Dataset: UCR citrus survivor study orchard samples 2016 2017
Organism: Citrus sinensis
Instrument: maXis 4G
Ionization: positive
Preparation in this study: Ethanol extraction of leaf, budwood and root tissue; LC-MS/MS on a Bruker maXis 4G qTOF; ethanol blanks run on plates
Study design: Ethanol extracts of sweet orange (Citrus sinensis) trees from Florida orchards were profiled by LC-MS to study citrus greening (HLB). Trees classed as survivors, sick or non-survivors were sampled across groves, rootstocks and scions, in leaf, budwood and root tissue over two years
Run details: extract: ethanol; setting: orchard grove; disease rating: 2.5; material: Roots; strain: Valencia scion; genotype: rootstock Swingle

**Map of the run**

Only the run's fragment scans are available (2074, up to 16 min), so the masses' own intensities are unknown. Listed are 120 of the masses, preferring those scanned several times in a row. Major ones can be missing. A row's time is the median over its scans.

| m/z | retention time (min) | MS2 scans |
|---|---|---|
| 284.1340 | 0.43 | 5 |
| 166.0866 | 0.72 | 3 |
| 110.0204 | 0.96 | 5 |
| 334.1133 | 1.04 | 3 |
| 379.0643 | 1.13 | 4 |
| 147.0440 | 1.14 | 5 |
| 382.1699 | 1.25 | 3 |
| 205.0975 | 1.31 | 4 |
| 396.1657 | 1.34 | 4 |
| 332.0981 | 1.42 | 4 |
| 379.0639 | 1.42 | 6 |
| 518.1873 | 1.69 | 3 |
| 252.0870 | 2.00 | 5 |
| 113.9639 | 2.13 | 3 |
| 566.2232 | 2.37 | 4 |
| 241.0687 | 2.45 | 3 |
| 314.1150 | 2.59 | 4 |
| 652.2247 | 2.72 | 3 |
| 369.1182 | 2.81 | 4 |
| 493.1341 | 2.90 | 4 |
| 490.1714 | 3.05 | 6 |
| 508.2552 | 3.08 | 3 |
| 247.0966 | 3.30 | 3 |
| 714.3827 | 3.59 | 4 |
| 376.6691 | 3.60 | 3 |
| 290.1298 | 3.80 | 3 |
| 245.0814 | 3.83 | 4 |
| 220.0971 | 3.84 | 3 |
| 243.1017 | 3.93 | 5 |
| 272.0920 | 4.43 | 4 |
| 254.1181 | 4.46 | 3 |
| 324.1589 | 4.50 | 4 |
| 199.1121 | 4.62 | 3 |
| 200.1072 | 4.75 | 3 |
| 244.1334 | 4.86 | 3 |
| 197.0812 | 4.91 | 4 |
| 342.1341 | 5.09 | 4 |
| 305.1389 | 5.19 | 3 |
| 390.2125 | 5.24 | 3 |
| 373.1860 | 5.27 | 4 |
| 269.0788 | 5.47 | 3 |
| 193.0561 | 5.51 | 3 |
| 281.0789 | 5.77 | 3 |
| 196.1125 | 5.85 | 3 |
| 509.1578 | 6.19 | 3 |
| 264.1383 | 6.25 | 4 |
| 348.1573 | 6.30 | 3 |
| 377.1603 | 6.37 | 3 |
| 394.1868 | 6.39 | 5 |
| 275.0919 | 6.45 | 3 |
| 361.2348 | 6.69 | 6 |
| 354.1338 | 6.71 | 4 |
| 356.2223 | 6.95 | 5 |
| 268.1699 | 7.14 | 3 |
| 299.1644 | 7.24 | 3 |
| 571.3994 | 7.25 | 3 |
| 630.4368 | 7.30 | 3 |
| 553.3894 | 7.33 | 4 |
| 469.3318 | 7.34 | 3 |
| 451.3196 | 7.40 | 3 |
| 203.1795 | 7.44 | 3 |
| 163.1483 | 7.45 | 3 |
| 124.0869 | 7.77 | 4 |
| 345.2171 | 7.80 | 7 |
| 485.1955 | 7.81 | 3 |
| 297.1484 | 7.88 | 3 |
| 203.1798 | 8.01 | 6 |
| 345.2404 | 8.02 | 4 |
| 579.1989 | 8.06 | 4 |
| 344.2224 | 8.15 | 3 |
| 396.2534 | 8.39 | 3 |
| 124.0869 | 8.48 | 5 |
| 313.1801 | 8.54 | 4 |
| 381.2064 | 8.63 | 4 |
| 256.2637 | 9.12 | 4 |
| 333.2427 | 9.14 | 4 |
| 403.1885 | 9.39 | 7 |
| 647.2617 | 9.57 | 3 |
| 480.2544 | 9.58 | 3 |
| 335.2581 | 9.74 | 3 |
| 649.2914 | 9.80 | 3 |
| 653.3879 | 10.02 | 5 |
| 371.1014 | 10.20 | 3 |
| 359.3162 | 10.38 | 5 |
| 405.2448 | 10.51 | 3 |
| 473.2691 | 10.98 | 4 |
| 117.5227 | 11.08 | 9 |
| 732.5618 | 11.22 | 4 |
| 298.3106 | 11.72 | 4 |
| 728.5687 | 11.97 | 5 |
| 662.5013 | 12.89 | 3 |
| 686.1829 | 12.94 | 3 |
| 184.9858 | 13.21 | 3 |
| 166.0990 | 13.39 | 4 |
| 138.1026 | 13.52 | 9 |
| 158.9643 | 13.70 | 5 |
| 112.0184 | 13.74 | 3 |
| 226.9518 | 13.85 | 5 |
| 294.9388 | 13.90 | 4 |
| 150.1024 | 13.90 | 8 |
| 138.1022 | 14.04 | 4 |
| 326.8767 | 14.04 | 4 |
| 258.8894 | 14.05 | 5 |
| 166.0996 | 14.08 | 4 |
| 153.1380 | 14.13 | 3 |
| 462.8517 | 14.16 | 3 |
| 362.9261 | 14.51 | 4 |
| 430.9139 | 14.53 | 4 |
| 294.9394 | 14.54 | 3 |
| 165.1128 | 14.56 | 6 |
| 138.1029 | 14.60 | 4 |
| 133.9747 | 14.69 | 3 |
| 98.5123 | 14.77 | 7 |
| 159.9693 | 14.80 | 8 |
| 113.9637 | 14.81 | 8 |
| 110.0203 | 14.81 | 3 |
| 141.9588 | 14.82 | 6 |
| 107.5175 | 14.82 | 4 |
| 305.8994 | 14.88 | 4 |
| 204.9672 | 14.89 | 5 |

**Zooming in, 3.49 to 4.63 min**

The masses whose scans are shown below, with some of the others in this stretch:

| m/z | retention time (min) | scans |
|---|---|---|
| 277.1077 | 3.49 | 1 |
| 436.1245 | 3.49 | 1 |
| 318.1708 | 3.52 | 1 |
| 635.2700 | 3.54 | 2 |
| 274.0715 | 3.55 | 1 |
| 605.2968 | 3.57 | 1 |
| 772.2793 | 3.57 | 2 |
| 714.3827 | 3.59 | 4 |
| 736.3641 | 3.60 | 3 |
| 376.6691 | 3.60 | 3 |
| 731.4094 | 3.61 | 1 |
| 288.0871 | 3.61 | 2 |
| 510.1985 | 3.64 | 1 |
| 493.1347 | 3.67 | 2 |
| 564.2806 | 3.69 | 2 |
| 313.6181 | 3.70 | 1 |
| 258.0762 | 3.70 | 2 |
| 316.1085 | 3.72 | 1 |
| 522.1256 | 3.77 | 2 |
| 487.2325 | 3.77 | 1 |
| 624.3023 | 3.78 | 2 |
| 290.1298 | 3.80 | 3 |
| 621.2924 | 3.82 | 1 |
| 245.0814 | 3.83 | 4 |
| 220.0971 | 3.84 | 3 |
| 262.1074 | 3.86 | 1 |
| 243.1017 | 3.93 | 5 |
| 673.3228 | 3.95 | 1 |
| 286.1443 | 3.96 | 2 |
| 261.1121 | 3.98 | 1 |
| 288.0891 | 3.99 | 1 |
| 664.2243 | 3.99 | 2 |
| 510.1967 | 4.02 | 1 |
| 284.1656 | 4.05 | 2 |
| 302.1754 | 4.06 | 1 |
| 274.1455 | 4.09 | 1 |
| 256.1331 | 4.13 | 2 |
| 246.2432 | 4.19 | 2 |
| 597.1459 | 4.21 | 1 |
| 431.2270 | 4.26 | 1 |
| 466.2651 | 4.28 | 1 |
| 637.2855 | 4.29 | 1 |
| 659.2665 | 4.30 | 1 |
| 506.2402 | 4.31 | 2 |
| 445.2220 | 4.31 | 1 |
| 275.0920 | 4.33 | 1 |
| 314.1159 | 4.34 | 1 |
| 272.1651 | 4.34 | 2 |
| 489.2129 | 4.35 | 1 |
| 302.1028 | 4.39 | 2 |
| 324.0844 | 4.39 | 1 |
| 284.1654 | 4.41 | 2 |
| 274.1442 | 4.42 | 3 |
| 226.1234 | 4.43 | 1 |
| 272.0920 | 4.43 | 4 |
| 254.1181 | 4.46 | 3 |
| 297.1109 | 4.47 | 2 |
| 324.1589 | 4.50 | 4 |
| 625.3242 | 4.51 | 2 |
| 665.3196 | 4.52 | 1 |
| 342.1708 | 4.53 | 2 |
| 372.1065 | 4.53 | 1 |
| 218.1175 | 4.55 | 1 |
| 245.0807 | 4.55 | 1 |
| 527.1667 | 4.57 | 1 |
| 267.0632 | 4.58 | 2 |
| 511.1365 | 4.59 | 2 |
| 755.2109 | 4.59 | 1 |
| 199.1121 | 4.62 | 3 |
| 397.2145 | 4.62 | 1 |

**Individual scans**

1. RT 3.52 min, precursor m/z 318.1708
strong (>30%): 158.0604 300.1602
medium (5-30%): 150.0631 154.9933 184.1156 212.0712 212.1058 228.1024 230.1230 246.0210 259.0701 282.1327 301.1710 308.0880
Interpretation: The ion is C18H24NO4+.

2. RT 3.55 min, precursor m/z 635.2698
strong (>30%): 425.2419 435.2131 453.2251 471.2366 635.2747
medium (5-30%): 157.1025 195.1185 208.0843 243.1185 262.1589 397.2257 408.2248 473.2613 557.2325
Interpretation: Fragments with one fitting formula: 157.1025 C12H13+.

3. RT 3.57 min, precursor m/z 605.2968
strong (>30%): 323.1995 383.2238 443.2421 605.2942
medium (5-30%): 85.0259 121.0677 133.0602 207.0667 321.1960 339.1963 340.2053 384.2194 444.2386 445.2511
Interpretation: Best ion formula, uncertain: C32H45O11+. A better scan would help confirm this. (p = 0.72).
Possible structures for C32H44O11 [M+H]+ (probability):
CC(=O)OC1C(c2ccc(=O)oc2)C2(C)CCC3C(CCC4CC(OC5OC(CO)C(O)C(O)C5O)CCC43C)C23OC13 14%
CC(=O)OC1CC2(O)C3CCC4=CC(OC5OC(CO)C(O)C(O)C5O)CCC4(C)C3CCC2(C)C1c1ccc(=O)oc1 4%
something else 82%

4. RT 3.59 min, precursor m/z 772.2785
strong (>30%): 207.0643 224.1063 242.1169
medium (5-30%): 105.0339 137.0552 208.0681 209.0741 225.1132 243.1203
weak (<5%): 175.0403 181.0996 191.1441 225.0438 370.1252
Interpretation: Best ion formula, uncertain: C38H46NO16+. (p = 0.61)

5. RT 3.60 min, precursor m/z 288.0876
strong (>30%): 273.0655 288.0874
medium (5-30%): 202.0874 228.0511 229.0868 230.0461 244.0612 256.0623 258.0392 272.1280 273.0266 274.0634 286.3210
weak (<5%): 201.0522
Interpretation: Assigned ions: 258.0392 C13H8NO5+, 244.0612 C13H10NO4+, 230.0461 C12H8NO4+. Best ion formula, uncertain: C15H14NO5+. (p = 0.60)

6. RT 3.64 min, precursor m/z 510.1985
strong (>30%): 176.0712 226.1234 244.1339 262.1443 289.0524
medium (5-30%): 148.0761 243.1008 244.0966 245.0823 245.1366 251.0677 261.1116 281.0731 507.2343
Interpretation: Best ion formula, uncertain: C24H32NO11+. A better scan would help confirm this. (p = 0.80)

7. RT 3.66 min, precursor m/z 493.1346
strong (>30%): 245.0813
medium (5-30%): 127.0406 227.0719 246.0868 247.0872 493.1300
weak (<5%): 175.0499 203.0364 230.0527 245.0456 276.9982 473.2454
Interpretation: Assigned product ions: 245.0813 C14H13O4+, 227.0719 C14H11O3+. Best ion formula, uncertain: C23H25O12+. (p = 0.89)

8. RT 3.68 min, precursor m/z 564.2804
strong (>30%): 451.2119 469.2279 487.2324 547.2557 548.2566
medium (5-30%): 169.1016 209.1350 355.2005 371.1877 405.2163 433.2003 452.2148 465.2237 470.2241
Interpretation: Best ion formula, uncertain: C29H42NO10+. (p = 0.63)

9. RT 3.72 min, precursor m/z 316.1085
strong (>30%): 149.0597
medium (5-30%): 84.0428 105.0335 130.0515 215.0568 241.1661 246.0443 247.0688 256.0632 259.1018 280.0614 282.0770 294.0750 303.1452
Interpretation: No annotation.

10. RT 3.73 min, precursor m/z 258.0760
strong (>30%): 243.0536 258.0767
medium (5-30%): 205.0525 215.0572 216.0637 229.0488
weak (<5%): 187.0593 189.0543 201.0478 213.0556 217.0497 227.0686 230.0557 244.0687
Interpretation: C14H12NO4+; most likely C14H11NO4 as [M+H]+. No structure assigned. (p = 0.89)

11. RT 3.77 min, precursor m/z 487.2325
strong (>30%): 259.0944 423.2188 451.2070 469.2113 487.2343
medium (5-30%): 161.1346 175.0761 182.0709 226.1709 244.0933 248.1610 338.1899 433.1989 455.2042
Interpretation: Best ion formula, uncertain: C27H35O8+. A better scan would help confirm this.

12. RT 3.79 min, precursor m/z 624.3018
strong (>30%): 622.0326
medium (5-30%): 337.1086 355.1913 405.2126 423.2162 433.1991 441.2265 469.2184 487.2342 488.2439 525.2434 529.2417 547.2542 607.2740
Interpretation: Best ion formula, uncertain: C31H46NO12+.

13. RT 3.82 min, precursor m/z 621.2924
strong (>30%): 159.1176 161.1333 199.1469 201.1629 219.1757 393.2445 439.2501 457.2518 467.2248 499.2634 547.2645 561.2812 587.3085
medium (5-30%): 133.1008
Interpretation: Mass differences fit H2S to 587.3085. Fragments with one fitting formula: 161.1333 C12H17+, 159.1176 C12H15+.

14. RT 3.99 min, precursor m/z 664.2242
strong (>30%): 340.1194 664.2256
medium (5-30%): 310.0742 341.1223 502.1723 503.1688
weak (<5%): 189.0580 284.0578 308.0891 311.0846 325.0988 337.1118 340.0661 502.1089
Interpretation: Candidate ion formulas, none certain: C31H38NO15+, score 0.35. Mass differences fit C6H10O5 to 502.1723, C12H20O10 to 340.1194.

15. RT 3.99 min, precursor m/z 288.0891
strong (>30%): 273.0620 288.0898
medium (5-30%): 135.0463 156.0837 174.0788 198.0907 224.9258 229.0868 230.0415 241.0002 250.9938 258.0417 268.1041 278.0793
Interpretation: The ion is C15H14NO5+. A better scan would help confirm this.

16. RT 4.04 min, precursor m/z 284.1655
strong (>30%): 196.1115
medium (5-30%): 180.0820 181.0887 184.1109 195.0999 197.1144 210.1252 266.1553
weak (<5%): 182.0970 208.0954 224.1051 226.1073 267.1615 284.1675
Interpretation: Assigned ions: 266.1553 C18H20NO+, 196.1115 C14H14N+, 180.0820 C13H10N+. C18H22NO2+; most likely C18H21NO2 as [M+H]+. No structure assigned. (p = 0.85)

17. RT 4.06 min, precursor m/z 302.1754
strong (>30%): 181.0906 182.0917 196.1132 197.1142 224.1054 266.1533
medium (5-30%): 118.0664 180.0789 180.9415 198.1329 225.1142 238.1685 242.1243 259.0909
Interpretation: Assigned ions: 266.1533 C18H20NO+, 224.1054 C15H14NO+, 196.1132 C14H14N+. Best ion formula, uncertain: C18H24NO3+. Much of the strong signal is not assigned to this ion.

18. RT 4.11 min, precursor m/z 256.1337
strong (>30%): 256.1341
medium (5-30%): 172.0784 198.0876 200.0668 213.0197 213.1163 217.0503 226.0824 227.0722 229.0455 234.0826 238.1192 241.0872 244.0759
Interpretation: Best ion formula, uncertain: C16H18NO2+. Much of the strong signal is not assigned to this ion.

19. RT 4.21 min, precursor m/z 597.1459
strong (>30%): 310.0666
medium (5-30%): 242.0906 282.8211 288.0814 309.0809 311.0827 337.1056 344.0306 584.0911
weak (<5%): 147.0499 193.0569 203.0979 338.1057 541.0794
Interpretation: The ion is C30H26N2NaO10+. A better scan would help confirm this. (p = 0.94)

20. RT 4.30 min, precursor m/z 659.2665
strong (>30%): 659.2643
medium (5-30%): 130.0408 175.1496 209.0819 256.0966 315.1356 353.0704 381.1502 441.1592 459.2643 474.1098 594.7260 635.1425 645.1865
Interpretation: Best ion formula, uncertain: C32H44NaO13+. (p = 0.60)

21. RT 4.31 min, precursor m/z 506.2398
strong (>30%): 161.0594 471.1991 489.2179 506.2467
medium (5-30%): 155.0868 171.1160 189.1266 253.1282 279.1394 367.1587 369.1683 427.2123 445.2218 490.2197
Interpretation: Peaks explained: 471.1991 C26H31O8+, 161.0594 C10H9O2+. C26H36NO9+; most likely C26H32O9 as [M+NH4]+. No structure assigned. (p = 0.78)

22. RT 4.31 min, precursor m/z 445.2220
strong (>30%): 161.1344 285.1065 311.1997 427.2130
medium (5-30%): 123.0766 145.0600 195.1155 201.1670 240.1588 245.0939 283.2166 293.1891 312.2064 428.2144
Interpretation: The ion is C25H33O7+. A better scan would help confirm this. Much of the strong signal is not assigned to this ion.

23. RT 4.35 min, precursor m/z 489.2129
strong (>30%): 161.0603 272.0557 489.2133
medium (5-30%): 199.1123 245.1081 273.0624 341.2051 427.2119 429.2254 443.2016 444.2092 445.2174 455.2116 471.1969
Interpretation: Comes out with scan 21, and the two masses fit one molecule, C26H32O9, as [M+NH4]+ there and [M+H]+ here. So this ion is probably C26H33O9+.

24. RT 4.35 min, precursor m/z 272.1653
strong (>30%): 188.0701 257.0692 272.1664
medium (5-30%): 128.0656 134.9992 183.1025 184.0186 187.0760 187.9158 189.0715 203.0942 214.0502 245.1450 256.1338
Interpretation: C17H22NO2+; most likely C17H21NO2 as [M+H]+. No structure assigned. A better scan would help confirm this. (p = 0.87).
Possible structures for C17H21NO2 [M+H]+ (probability):
COc1cccc2c(=O)cc(CCC=C(C)C)n(C)c12 (in silico) 15%
something else 85%

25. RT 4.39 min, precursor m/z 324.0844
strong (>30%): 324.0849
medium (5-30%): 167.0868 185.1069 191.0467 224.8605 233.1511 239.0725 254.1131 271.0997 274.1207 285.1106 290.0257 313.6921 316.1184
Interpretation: The ion is C16H15NNaO5+. Another ion of the same compound would help confirm this.

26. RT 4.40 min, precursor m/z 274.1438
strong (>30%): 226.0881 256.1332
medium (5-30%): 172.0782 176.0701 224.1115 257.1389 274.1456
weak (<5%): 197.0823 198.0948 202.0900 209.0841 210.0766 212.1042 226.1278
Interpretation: C16H20NO3+; most likely C16H19NO3 as [M+H]+. No structure assigned. A better scan would help confirm this. (p = 0.75)

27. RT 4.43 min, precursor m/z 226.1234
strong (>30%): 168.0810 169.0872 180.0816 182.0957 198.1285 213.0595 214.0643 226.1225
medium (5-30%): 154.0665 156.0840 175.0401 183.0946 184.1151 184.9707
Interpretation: Best ion formula, uncertain: C15H16NO+.

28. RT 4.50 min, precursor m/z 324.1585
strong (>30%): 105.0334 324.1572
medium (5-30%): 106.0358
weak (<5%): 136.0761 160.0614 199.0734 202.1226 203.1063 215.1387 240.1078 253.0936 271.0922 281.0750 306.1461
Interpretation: Fragment formulas: 202.1226 C13H16NO+, 136.0761 C8H10NO+, 105.0334 C7H5O+. Best ion formula, uncertain: C20H22NO3+. (p = 0.55)

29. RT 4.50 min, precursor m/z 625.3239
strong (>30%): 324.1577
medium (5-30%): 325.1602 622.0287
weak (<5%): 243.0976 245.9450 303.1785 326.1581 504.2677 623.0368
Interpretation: Best ion formula, uncertain: C36H46N2NaO6+. (p = 0.68)

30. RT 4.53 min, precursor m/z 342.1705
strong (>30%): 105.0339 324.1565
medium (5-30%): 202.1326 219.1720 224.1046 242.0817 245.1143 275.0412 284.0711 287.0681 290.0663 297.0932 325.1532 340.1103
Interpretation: The ion is C20H24NO4+.

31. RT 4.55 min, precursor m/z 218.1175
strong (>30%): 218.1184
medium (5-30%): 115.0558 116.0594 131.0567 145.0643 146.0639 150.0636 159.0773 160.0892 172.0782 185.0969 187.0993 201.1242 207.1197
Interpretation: Assigned ions: 145.0643 C10H9O+, 115.0558 C9H7+. The ion is C13H16NO2+.

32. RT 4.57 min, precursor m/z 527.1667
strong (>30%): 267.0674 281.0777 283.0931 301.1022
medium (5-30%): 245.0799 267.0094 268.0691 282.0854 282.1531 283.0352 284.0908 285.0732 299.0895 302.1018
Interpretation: C29H28NaO8+; most likely C29H28O8 as [M+Na]+. No structure assigned. (p = 0.71)

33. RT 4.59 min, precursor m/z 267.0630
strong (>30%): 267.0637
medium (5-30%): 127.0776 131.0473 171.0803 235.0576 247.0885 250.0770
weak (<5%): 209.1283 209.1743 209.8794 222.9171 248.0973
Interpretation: Best ion formula, uncertain: C14H12NaO4+. Another ion of the same compound would help confirm this.

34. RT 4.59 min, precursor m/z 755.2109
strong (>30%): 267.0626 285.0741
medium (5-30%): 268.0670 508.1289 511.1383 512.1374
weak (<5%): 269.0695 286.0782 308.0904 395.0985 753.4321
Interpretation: Candidate ion formulas, none certain: C32H39N2O19+, score 0.10.

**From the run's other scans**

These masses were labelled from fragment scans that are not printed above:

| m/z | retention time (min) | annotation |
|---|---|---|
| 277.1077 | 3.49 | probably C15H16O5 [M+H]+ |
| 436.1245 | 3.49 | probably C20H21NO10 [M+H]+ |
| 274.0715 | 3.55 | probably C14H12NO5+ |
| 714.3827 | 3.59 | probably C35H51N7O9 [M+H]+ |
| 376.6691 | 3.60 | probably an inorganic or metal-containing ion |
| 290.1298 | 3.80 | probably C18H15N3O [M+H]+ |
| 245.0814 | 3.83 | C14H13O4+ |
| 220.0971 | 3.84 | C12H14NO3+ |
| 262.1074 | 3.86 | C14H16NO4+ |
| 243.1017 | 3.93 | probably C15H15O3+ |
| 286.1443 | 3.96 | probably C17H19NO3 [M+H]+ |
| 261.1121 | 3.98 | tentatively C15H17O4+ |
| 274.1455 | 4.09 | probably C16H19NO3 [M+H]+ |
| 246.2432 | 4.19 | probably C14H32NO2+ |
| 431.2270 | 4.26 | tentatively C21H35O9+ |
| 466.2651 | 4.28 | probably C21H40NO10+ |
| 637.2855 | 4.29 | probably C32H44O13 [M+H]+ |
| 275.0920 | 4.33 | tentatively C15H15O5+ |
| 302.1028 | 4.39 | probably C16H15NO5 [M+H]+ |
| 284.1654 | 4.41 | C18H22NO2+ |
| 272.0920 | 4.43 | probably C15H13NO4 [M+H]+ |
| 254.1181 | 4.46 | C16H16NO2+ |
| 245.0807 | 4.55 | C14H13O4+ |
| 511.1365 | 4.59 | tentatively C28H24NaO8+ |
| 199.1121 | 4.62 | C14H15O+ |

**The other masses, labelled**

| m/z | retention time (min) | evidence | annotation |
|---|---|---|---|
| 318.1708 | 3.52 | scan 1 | probably C18H24NO4+ |
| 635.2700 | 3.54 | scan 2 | unlabelled |
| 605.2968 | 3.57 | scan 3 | tentatively C32H45O11+ |
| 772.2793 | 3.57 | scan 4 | tentatively C38H46NO16+ |
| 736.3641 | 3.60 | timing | probably [M+Na]+ of the molecule that gives 714.3827 (C35H51N7O9) |
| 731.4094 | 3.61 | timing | probably [M+NH4]+ of the molecule that gives 714.3827 (C35H51N7O9) |
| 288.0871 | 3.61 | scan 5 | tentatively C15H14NO5+ |
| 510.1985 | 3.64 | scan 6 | tentatively C24H32NO11+ |
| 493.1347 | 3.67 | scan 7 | tentatively C23H25O12+ |
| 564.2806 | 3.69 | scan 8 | tentatively C29H42NO10+ |
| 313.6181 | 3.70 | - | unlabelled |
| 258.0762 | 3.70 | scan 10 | probably C14H11NO4 [M+H]+ |
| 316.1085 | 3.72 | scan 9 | unlabelled |
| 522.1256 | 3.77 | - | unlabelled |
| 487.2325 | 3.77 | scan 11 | tentatively C27H35O8+ |
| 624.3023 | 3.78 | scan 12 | tentatively C31H46NO12+ |
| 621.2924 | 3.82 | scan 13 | unlabelled |
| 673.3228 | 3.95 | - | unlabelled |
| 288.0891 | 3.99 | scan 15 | probably C15H14NO5+ |
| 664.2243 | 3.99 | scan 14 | unlabelled |
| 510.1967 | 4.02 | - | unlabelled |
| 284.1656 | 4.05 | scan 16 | probably C18H21NO2 [M+H]+ |
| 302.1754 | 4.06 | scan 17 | tentatively C18H24NO3+ (the spectrum may be mixed) |
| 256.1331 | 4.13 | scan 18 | tentatively C16H18NO2+ (the spectrum may be mixed) |
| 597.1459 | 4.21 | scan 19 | probably C30H26N2NaO10+ |
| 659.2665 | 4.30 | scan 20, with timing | probably [M+Na]+ of the molecule that gives 637.2855 (C32H44O13) |
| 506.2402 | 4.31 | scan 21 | probably C26H32O9 [M+NH4]+ |
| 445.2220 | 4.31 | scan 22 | probably C25H33O7+ (the spectrum may be mixed) |
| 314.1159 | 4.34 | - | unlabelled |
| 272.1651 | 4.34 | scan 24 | probably C17H21NO2 [M+H]+ |
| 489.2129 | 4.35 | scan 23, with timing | probably [M+H]+ of the molecule that gives 506.2402 (C26H32O9) |
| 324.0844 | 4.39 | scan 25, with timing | probably [M+Na]+ of the molecule that gives 302.1028 (C16H15NO5) |
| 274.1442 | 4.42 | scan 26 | probably C16H19NO3 [M+H]+ |
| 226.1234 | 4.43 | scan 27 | tentatively C15H16NO+ |
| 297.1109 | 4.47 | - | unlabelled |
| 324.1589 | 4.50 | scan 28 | tentatively C20H22NO3+ |
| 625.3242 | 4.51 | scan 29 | tentatively C36H46N2NaO6+ |
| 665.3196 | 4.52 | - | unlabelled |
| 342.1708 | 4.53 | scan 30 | probably C20H24NO4+ |
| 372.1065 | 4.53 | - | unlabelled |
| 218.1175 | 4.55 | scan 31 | probably C13H16NO2+ |
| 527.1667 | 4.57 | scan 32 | probably C29H28O8 [M+Na]+ |
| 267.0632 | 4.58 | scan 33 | tentatively C14H12NaO4+ |
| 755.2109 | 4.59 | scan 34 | unlabelled |
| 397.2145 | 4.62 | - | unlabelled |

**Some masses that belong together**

- At 3.59 min, 3 masses probably come from one molecule, C35H51N7O9: 714.3827 [M+H]+, 736.3641 [M+Na]+ and 731.4094 [M+NH4]+.
- At 4.29 min, 2 masses probably come from one molecule, C32H44O13: 637.2855 [M+H]+ and 659.2665 [M+Na]+.
- At 4.31 min, 2 masses probably come from one molecule, C26H32O9: 506.2402 [M+NH4]+ and 489.2129 [M+H]+.
- At 4.39 min, 2 masses probably come from one molecule, C16H15NO5: 302.1028 [M+H]+ and 324.0844 [M+Na]+.